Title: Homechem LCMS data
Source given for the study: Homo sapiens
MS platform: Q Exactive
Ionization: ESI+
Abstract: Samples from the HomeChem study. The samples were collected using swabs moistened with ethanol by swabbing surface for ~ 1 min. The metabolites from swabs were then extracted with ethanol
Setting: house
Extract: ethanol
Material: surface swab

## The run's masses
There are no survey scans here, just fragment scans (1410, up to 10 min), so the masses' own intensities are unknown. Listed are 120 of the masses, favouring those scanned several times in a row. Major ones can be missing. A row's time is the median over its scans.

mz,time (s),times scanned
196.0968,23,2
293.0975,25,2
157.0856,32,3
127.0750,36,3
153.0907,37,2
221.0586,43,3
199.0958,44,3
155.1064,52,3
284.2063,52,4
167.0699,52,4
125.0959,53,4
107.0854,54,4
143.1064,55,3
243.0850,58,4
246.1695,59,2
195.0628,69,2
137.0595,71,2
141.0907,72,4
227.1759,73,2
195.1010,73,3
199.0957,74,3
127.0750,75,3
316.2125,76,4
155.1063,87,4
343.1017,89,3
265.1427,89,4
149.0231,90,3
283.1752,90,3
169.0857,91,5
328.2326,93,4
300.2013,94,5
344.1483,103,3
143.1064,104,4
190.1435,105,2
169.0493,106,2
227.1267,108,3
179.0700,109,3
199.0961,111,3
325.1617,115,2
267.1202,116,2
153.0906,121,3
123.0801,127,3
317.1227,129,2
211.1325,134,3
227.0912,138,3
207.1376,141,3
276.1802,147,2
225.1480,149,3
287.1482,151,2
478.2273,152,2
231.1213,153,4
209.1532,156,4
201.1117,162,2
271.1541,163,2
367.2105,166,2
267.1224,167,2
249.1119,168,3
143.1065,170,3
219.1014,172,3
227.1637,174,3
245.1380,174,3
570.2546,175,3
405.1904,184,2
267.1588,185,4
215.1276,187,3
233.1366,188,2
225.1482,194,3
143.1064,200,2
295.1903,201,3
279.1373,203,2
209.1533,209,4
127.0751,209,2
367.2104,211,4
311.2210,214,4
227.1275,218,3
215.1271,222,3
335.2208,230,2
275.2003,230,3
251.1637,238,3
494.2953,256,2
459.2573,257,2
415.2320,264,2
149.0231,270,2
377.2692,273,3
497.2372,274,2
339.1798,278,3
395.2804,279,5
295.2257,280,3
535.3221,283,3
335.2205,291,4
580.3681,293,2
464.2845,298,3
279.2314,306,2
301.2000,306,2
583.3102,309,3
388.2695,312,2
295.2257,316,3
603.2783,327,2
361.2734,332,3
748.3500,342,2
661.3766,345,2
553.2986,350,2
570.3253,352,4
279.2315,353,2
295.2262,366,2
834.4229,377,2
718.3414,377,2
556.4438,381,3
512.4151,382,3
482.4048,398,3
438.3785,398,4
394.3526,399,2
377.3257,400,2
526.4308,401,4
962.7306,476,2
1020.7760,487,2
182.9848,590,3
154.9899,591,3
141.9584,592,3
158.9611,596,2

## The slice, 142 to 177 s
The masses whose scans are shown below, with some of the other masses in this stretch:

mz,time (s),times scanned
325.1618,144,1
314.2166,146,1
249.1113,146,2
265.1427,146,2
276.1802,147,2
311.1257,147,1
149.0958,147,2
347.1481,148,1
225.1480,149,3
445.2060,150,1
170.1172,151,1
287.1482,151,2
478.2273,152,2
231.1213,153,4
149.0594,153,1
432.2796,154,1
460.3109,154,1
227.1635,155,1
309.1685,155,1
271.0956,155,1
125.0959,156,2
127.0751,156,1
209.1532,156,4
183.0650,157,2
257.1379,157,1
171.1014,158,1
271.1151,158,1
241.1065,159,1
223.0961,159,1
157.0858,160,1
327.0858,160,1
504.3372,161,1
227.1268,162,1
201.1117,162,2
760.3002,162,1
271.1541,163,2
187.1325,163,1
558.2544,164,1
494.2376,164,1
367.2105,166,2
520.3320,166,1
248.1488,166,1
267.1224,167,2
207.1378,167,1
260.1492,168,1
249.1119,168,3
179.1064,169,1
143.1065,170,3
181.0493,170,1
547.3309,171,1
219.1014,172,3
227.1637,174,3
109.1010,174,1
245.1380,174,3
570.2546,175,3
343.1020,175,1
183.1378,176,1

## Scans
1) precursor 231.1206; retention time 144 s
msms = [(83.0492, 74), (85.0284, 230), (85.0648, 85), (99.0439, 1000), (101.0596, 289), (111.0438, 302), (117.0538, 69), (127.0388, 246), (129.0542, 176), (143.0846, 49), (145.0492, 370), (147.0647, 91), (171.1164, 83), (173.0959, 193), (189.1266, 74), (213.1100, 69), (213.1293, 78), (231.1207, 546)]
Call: By mass alone: 171.1164 C13H15+, 145.0492 C6H9O4+, 129.0542 C6H9O3+, 127.0388 C6H7O3+, 117.0538 C5H9O3+, 111.0438 C6H7O2+, 101.0596 C5H9O2+, 99.0439 C5H7O2+. Formula candidates: C9H20NaO5+ 0.17.

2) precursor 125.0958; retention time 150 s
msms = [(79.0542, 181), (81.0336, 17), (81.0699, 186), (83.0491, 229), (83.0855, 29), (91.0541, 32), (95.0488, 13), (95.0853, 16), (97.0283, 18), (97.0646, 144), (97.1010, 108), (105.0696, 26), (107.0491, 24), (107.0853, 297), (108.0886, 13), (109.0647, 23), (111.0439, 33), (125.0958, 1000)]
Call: Composition C8H13O+; not identified further. Likely class: Organooxygen compounds.
Assigned peaks: 125.0958: precursor; 109.0647: C7H9O+ (loss of CH4); 107.0853: C8H11+ (loss of H2O); 97.1010: C7H13+ (loss of CO); 97.0646: C6H9O+ (loss of C2H4); 95.0853: C7H11+ (loss of CH2O); 95.0488: C6H7O+ (loss of C2H6); 91.0541: C7H7+; 83.0855: C6H11+ (loss of C2H2O); 83.0491: C5H7O+ (loss of C3H6); 81.0699: C6H9+ (loss of C2H4O); 81.0336: C5H5O+ (loss of C3H8); 79.0542: C6H7+ (loss of C2H6O)

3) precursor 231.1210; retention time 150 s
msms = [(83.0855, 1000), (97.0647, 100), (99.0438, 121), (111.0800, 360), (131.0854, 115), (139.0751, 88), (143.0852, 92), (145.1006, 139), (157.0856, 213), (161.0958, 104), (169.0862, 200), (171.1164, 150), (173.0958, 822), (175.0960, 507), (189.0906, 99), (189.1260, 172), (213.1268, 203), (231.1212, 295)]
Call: By mass alone: 171.1164 C13H15+, 157.0856 C8H13O3+, 145.1006 C11H13+, 143.0852 C11H11+, 131.0854 C10H11+, 111.0800 C7H11O+, 99.0438 C5H7O2+, 97.0647 C6H9O+, 83.0855 C6H11+.

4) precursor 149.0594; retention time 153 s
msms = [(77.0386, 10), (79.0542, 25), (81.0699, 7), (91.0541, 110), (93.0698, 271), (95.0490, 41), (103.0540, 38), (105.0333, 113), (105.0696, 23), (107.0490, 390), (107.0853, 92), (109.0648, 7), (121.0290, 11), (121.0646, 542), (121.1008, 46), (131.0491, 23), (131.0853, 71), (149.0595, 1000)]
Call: Composition C9H9O2+; not identified further.
Assigned peaks: 149.0595: precursor; 131.0491: C9H7O+ (loss of H2O); 121.0646: C8H9O+ (loss of CO); 107.0490: C7H7O+ (loss of C2H2O); 105.0696: C8H9+ (loss of CO2); 105.0333: C7H5O+ (loss of C2H4O); 103.0540: C8H7+ (loss of CH2O2); 95.0490: C6H7O+ (loss of C3H2O); 93.0698: C7H9+ (loss of C2O2); 91.0541: C7H7+ (loss of C2H2O2); 79.0542: C6H7+ (loss of C3H2O2)

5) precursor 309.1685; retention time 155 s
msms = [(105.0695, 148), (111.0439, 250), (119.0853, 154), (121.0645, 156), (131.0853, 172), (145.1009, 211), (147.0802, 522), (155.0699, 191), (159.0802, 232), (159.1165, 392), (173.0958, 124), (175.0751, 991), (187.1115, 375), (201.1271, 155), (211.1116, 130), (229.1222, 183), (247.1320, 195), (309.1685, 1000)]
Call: Composition C17H25O5+; not identified further.
Assigned peaks: 309.1685: precursor; 247.1320: C15H19O3+ (loss of C2H6O2); 229.1222: C15H17O2+; 211.1116: C15H15O+; 201.1271: C14H17O+ (loss of C3H8O4); 187.1115: C13H15O+ (loss of C4H10O4); 175.0751: C11H11O2+ (loss of C6H14O3); 173.0958: C12H13O+ (loss of C5H12O4); 159.1165: C12H15+ (loss of C5H10O5); 159.0802: C11H11O+ (loss of C6H14O4); 155.0699: C8H11O3+ (loss of C9H14O2); 147.0802: C10H11O+ (loss of C7H14O4); 145.1009: C11H13+ (loss of C6H12O5); 131.0853: C10H11+ (loss of C7H14O5); 121.0645: C8H9O+ (loss of C9H16O4); 119.0853: C9H11+ (loss of C8H14O5); 111.0439: C6H7O2+ (loss of C11H18O3); 105.0695: C8H9+

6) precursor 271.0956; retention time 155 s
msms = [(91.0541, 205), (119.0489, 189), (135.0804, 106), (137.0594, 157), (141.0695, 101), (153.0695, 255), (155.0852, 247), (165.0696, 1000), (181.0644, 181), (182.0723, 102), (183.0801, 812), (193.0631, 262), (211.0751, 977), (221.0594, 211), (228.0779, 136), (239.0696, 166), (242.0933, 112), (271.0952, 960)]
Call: Tentatively COc1cc(C=Cc2ccc(O)c(C=O)c2)ccc1O or a related isomer (C16H14O4, [M+H]+). Likely class: Stilbenes.
Possible structures for C16H14O4 [M+H]+ (probability): COc1cc(C=Cc2ccc(O)c(C=O)c2)ccc1O 12%; COc1cc(C=Cc2ccc(O)cc2)cc(C=O)c1O (in silico) 5%; none of these 83%
Assigned peaks: 271.0952: precursor; 242.0933: C15H14O3+•; 239.0696: C15H11O3+ (loss of CH4O); 228.0779: C14H12O3+•; 221.0594: C15H9O2+; 211.0751: C14H11O2+ (loss of C2H4O2); 183.0801: C13H11O+ (loss of C3H4O3); 182.0723: C13H10O+•; 181.0644: C13H9O+ (loss of C3H6O3); 165.0696: C13H9+ (loss of C3H6O4); 155.0852: C12H11+ (loss of C4H4O4); 153.0695: C12H9+ (loss of C4H6O4); 141.0695: C11H9+ (loss of C5H6O4); 137.0594: C8H9O2+ (loss of C8H6O2); 135.0804: C9H11O+ (loss of C7H4O3); 119.0489: C8H7O+ (loss of C8H8O3); 91.0541: C7H7+ (loss of C9H8O4)

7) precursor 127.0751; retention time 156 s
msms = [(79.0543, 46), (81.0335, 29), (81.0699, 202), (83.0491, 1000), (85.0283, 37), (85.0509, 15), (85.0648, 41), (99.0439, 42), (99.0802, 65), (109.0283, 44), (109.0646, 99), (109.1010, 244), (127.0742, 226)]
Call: Composition C7H11O2+; not identified further.
Assigned peaks: 127.0742: precursor; 109.0646: C7H9O+ (loss of H2O); 99.0802: C6H11O+ (loss of CO); 99.0439: C5H7O2+ (loss of C2H4); 85.0648: C5H9O+ (loss of C2H2O); 83.0491: C5H7O+ (loss of C2H4O); 81.0699: C6H9+ (loss of CH2O2); 79.0543: C6H7+ (loss of CH4O2)

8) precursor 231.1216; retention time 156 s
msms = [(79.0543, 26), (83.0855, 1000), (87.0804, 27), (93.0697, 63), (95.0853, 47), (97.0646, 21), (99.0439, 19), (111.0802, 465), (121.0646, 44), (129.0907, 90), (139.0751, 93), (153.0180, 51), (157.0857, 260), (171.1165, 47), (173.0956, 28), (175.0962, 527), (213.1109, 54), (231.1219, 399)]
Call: Composition C11H19O5+; not identified further.
Possible structures for C11H18O5 [M+H]+ (probability): 8-(oxiran-2-ylmethoxy)-8-oxooctanoic acid, O=C(O)CCCCCCC(=O)OCC1CO1 24%; O=C1CCCCCCC(=O)OC(CO)CO1 (in silico) 3%; none of these 73%
Assigned peaks: 231.1219: precursor; 213.1109: C11H17O4+ (loss of H2O); 175.0962: C8H15O4+ (loss of C3H4O); 157.0857: C8H13O3+ (loss of C3H6O2); 139.0751: C8H11O2+ (loss of C3H8O3); 129.0907: C7H13O2+ (loss of C4H6O3); 121.0646: C8H9O+; 111.0802: C7H11O+ (loss of C4H8O4); 95.0853: C7H11+ (loss of C4H8O5); 93.0697: C7H9+ (loss of C4H10O5); 83.0855: C6H11+ (loss of C5H8O5)

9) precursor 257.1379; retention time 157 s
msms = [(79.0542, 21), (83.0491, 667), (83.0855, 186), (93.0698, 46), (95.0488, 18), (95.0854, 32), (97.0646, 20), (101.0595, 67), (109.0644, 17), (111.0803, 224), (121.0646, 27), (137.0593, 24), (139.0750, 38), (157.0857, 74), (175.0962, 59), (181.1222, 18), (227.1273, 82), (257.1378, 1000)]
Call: Tentative composition C13H21O5+.
Assigned peaks: 257.1378: precursor; 227.1273: C12H19O4+ (loss of CH2O); 175.0962: C8H15O4+ (loss of C5H6O); 157.0857: C8H13O3+ (loss of C5H8O2); 139.0750: C8H11O2+ (loss of C5H10O3); 121.0646: C8H9O+ (loss of C5H12O4); 111.0803: C7H11O+ (loss of C6H10O4); 101.0595: C5H9O2+ (loss of C8H12O3); 95.0854: C7H11+ (loss of C6H10O5); 93.0698: C7H9+ (loss of C6H12O5); 83.0855: C6H11+ (loss of C7H10O5); 83.0491: C5H7O+ (loss of C8H14O4)

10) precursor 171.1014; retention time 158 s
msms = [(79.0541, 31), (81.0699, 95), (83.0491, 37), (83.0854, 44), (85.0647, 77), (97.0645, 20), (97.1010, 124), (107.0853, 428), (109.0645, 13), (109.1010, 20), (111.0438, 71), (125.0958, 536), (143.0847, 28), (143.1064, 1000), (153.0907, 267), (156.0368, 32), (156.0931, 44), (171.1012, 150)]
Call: Composition C9H15O3+; not identified further.
Assigned peaks: 171.1012: precursor; 153.0907: C9H13O2+ (loss of H2O); 143.1064: C8H15O2+ (loss of CO); 125.0958: C8H13O+ (loss of CH2O2); 111.0438: C6H7O2+ (loss of C3H8O); 107.0853: C8H11+ (loss of CH2O2 + H2O); 97.1010: C7H13+ (loss of C2H2O3); 85.0647: C5H9O+ (loss of C4H6O2); 83.0854: C6H11+ (loss of C3H4O3); 81.0699: C6H9+ (loss of C3H6O3)

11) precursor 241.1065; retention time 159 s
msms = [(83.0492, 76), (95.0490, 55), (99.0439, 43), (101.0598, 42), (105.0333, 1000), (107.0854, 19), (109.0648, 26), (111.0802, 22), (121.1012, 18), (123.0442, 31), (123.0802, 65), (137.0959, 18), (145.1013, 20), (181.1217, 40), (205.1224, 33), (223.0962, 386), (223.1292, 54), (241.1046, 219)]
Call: C12H17O5+; most likely C12H16O5 as [M+H]+. No structure assigned. Likely class: Benzene and substituted derivatives.
Possible structures for C12H16O5 [M+H]+ (probability): [3-hydroxy-2,2-bis(hydroxymethyl)propyl] benzoate, O=C(OCC(CO)(CO)CO)c1ccccc1 49%; none of these 51%
Assigned peaks: 241.1046: precursor; 223.0962: C12H15O4+ (loss of H2O); 123.0802: C8H11O+ (loss of C4H6O4); 105.0333: C7H5O+ (loss of C5H12O4); 101.0598: C5H9O2+ (loss of C7H8O3); 99.0439: C5H7O2+ (loss of C7H10O3); 95.0490: C6H7O+ (loss of C6H10O4); 83.0492: C5H7O+ (loss of C7H10O4)

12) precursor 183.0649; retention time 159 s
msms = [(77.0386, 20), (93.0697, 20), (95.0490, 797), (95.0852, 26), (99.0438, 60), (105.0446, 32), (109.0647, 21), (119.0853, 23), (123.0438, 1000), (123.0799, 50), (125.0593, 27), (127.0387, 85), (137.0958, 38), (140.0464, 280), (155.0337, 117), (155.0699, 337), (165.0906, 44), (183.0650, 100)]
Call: C9H11O4+; most likely C9H10O4 as [M+H]+. No structure assigned.
Possible structures for C9H10O4 [M+H]+ (probability): Syringaldehyde, COc1cc(C=O)cc(OC)c1O 28%; 5-hydroxy-2,4-dimethoxybenzaldehyde, COc1cc(OC)c(C=O)cc1O 3%; 4-hydroxy-2,5-dimethoxybenzaldehyde, COc1cc(C=O)c(OC)cc1O 3%; none of these 66%
Assigned peaks: 183.0650: precursor; 155.0699: C8H11O3+ (loss of CO); 155.0337: C7H7O4+ (loss of C2H4); 140.0464: C7H8O3+•; 127.0387: C6H7O3+ (loss of C3H4O); 123.0438: C7H7O2+ (loss of C2H4O2); 99.0438: C5H7O2+ (loss of C4H4O2); 95.0490: C6H7O+ (loss of C3H4O3)

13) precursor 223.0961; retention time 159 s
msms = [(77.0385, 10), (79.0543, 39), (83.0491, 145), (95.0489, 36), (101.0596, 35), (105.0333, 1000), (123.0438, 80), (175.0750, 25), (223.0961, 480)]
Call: Comes out with scan 11, and together they fit one molecule, C12H16O5, as [M+H]+ there and [M+H-H2O]+ here. So this ion is probably C12H15O4+.
Assigned peaks: 223.0961: precursor; 123.0438: C7H7O2+ (loss of C5H8O2); 105.0333: C7H5O+ (loss of C5H10O3); 83.0491: C5H7O+ (loss of C7H8O3)

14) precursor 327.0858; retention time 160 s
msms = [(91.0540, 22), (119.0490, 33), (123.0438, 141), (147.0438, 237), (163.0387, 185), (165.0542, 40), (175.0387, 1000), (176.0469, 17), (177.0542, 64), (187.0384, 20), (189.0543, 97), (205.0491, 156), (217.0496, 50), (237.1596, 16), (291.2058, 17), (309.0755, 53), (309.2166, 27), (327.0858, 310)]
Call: Composition C18H15O6+; not identified further. Likely class: Flavonoids.
Assigned peaks: 327.0858: precursor; 309.0755: C18H13O5+ (loss of H2O); 217.0496: C12H9O4+ (loss of C6H6O2); 205.0491: C11H9O4+ (loss of C7H6O2); 189.0543: C11H9O3+ (loss of C7H6O3); 177.0542: C10H9O3+ (loss of C8H6O3); 175.0387: C10H7O3+ (loss of C8H8O3); 163.0387: C9H7O3+ (loss of C9H8O3); 147.0438: C9H7O2+ (loss of C9H8O4); 123.0438: C7H7O2+

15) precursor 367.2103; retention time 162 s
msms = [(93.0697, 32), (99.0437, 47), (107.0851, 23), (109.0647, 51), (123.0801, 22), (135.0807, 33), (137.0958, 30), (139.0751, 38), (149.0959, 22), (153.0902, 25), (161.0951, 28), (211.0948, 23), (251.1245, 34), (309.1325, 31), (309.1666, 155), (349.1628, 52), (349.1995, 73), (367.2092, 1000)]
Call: C18H32NaO6+; most likely C18H32O6 as [M+Na]+. No structure assigned.
Assigned peaks: 367.2092: precursor; 309.1666: C15H26NaO5+ (loss of C3H6O); 251.1245: C12H20NaO4+ (loss of C6H12O2); 161.0951: C11H13O+; 153.0902: C9H13O2+; 149.0959: C10H13O+; 139.0751: C8H11O2+; 137.0958: C9H13O+; 135.0807: C9H11O+; 123.0801: C8H11O+; 109.0647: C7H9O+; 107.0851: C8H11+; 99.0437: C5H7O2+; 93.0697: C7H9+

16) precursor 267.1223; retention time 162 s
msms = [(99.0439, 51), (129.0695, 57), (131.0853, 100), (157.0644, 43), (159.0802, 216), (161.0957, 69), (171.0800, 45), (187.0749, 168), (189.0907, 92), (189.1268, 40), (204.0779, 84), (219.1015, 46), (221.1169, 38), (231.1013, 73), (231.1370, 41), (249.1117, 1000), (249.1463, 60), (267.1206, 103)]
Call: C14H19O5+; most likely C14H18O5 as [M+H]+. No structure assigned.
Assigned peaks: 267.1206: precursor; 249.1117: C14H17O4+ (loss of H2O); 231.1013: C14H15O3+ (loss of 2 H2O); 219.1015: C13H15O3+ (loss of CH4O2); 189.0907: C12H13O2+ (loss of C2H6O3); 187.0749: C12H11O2+; 171.0800: C12H11O+; 161.0957: C11H13O+ (loss of C3H6O4); 159.0802: C11H11O+ (loss of C3H8O4); 157.0644: C11H9O+; 131.0853: C10H11+ (loss of C4H8O5); 129.0695: C10H9+ (loss of C4H10O5); 99.0439: C5H7O2+ (loss of C9H12O3)

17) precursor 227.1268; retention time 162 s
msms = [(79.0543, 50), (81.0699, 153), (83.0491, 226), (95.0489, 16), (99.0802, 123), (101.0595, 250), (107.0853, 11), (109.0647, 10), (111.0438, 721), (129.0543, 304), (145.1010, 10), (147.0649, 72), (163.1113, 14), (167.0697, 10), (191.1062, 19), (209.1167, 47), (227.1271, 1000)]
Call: Composition C12H19O4+; not identified further.
Possible structures for C12H18O4 [M+H]+ (probability): 7,14-dioxaspiro[5.8]tetradecane-8,13-dione, O=C1CCCCC(=O)OC2(CCCCC2)O1 5%; 2,9-dioxabicyclo[8.2.2]tetradecane-3,8-dione, O=C1CCCCC(=O)OC2CCC(CC2)O1 5%; 6-hex-5-ynoxy-6-oxohexanoic acid, C#CCCCCOC(=O)CCCCC(=O)O 3%; none of these 87%
Assigned peaks: 227.1271: precursor; 209.1167: C12H17O3+ (loss of H2O); 147.0649: C6H11O4+ (loss of C6H8); 129.0543: C6H9O3+ (loss of C6H10O); 111.0438: C6H7O2+ (loss of C6H12O2); 101.0595: C5H9O2+ (loss of C7H10O2); 99.0802: C6H11O+ (loss of C6H8O3); 83.0491: C5H7O+ (loss of C7H12O3); 81.0699: C6H9+ (loss of C6H10O4); 79.0543: C6H7+ (loss of C6H12O4)

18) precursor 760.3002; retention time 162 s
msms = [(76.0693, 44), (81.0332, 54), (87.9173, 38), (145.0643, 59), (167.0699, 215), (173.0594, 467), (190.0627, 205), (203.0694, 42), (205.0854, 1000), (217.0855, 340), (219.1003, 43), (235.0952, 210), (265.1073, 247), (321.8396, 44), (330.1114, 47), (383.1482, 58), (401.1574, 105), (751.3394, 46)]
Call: Putatively Eleutheroside E (C34H46O18, [M+NH4]+): COc1cc(C2OCC3C(c4cc(OC)c(OC5OC(CO)C(O)C(O)C5O)c(OC)c4)OCC23)cc(OC)c1OC1OC(CO)C(O)C(O)C1O Regioisomers cannot be ruled out by MS2. Compound class: Lignans, neolignans and related compounds > Lignan glycosides.
Assigned peaks: 401.1574: C22H25O7+; 383.1482: C22H23O6+; 330.1114: C21H16NO3+; 265.1073: C14H17O5+; 235.0952: C13H15O4+; 219.1003: C13H15O3+; 217.0855: C13H13O3+; 205.0854: C12H13O3+; 203.0694: C12H11O3+; 190.0627: C11H10O3+•; 173.0594: C11H9O2+; 167.0699: C9H11O3+

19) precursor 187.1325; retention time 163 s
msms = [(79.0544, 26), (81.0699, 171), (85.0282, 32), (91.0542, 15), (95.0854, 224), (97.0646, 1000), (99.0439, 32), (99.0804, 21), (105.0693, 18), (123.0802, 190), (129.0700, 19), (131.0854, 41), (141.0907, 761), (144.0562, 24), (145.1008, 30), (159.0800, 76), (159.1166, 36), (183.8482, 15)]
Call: C10H19O3+; most likely C10H18O3 as [M+H]+. No structure assigned.
Possible structures for C10H18O3 [M+H]+ (probability): ethyl 3-(oxan-3-yl)propanoate, CCOC(=O)CCC1CCCOC1 9%; ethyl 2-(2-methyloxan-4-yl)acetate, CCOC(=O)CC1CCOC(C)C1 4%; none of these 87%
Assigned peaks: 141.0907: C8H13O2+ (loss of C2H6O); 123.0802: C8H11O+; 97.0646: C6H9O+ (loss of C4H10O2); 95.0854: C7H11+ (loss of C3H8O3); 81.0699: C6H9+ (loss of C4H10O3)

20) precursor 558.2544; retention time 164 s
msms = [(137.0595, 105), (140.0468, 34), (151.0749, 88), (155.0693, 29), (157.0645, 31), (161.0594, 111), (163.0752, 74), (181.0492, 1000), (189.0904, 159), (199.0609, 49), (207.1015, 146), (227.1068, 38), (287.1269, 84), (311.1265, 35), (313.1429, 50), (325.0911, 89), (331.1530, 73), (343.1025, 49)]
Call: C26H40NO12+; most likely C26H36O12 as [M+NH4]+. No structure assigned.
Assigned peaks: 343.1025: C15H19O9+; 331.1530: C19H23O5+; 325.0911: C15H17O8+; 287.1269: C17H19O4+; 207.1015: C12H15O3+; 189.0904: C12H13O2+; 181.0492: C9H9O4+; 163.0752: C10H11O2+; 161.0594: C10H9O2+; 151.0749: C9H11O2+; 137.0595: C8H9O2+

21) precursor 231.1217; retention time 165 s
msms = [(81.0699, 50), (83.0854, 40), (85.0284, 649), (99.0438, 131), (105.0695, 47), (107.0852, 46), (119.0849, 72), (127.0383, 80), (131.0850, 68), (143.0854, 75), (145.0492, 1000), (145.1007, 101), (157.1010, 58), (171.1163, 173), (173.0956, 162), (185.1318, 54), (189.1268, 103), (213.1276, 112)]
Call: Tentative composition C11H19O5+. A better scan would help confirm this.
Possible structures for C11H18O5 [M+H]+ (probability): 8-(oxiran-2-ylmethoxy)-8-oxooctanoic acid, O=C(O)CCCCCCC(=O)OCC1CO1 13%; none of these 87%
Assigned peaks: 145.0492: C6H9O4+ (loss of C5H10O); 131.0850: C10H11+; 127.0383: C6H7O3+ (loss of C5H12O2); 119.0849: C9H11+; 107.0852: C8H11+ (loss of C3H8O5); 105.0695: C8H9+; 99.0438: C5H7O2+ (loss of C6H12O3); 85.0284: C4H5O2+ (loss of C7H14O3); 81.0699: C6H9+ (loss of C5H10O5)

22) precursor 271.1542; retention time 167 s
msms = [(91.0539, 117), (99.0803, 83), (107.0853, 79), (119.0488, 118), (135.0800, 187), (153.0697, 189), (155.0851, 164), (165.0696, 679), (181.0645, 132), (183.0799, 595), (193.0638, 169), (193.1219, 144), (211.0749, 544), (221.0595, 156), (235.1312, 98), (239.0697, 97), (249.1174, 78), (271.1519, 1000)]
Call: Composition C14H23O5+; not identified further. A better scan would help confirm this.

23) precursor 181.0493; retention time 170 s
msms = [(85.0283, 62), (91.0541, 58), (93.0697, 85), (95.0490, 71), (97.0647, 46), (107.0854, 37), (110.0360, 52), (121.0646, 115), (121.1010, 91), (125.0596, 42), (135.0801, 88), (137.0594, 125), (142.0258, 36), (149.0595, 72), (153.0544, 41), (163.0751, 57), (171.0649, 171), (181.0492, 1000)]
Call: Composition C9H9O4+; not identified further.
Assigned peaks: 181.0492: precursor; 153.0544: C8H9O3+ (loss of CO); 142.0258: C6H6O4+•; 137.0594: C8H9O2+ (loss of CO2); 125.0596: C7H9O2+ (loss of C2O2); 110.0360: C6H6O2+•; 97.0647: C6H9O+ (loss of C3O3); 95.0490: C6H7O+ (loss of C3H2O3); 93.0697: C7H9+ (loss of C2O4); 91.0541: C7H7+ (loss of C2H2O4); 85.0283: C4H5O2+ (loss of C5H4O2)

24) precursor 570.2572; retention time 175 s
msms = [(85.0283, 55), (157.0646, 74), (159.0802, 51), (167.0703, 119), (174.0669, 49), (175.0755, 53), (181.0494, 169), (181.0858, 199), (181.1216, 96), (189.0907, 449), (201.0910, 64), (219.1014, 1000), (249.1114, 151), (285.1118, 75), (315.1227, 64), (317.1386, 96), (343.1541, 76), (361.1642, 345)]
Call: By mass alone: 167.0703 C9H11O3+, 85.0283 C4H5O2+.

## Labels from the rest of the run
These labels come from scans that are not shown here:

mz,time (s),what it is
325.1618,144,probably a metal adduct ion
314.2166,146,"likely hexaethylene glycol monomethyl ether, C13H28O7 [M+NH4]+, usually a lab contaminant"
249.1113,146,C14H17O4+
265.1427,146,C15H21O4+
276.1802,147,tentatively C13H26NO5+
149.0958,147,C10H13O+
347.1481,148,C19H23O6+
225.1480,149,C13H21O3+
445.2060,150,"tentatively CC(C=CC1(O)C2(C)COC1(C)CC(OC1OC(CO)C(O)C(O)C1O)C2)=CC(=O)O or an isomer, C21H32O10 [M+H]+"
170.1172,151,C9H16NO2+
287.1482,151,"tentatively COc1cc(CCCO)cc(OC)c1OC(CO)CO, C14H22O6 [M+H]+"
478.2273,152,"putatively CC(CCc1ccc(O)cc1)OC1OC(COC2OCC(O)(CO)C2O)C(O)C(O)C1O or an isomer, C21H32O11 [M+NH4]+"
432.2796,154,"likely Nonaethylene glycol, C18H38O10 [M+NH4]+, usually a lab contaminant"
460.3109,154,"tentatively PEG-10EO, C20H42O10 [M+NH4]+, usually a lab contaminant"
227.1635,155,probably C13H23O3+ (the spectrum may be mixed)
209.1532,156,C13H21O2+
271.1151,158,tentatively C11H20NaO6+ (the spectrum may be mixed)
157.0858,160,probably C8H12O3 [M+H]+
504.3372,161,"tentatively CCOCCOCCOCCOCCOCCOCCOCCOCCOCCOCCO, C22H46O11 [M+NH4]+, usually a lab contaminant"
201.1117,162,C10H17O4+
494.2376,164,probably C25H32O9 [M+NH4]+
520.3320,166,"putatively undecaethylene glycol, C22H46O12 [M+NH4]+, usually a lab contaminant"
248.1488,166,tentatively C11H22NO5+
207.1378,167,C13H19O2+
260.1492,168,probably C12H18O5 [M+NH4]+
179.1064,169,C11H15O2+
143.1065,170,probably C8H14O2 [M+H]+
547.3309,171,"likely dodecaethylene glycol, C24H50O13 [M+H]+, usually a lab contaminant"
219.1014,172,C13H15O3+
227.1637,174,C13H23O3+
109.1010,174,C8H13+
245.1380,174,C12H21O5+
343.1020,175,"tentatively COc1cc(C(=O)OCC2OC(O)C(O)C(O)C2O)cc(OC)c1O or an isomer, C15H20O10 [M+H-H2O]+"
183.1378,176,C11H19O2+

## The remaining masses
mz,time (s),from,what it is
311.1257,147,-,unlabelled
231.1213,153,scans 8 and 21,C11H19O5+
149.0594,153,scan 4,C9H9O2+
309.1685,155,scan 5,C17H25O5+
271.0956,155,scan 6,"tentatively COc1cc(C=Cc2ccc(O)c(C=O)c2)ccc1O or an isomer, C16H14O4 [M+H]+"
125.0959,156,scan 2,C8H13O+
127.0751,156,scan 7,C7H11O2+
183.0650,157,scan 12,probably C9H10O4 [M+H]+
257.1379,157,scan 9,tentatively C13H21O5+
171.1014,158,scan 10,C9H15O3+
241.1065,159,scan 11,probably C12H16O5 [M+H]+
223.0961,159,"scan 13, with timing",probably [M+H-H2O]+ of the molecule that gives 241.1065 (C12H16O5)
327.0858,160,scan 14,C18H15O6+
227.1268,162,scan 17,C12H19O4+
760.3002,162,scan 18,"putatively Eleutheroside E or an isomer, C34H46O18 [M+NH4]+"
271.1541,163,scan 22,probably C14H23O5+
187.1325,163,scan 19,probably C10H18O3 [M+H]+
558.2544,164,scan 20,probably C26H36O12 [M+NH4]+
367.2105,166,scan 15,probably C18H32O6 [M+Na]+
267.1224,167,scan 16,probably C14H18O5 [M+H]+
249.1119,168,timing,probably [M+H-H2O]+ of the molecule that gives 267.1224 (C14H18O5)
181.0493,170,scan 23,C9H9O4+
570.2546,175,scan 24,unlabelled

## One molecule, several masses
- At 159 s, 2 masses probably come from one molecule, C12H16O5: 241.1065 [M+H]+ and 223.0961 [M+H-H2O]+.
- At 167 s, 2 masses probably come from one molecule, C14H18O5: 267.1224 [M+H]+ and 249.1119 [M+H-H2O]+.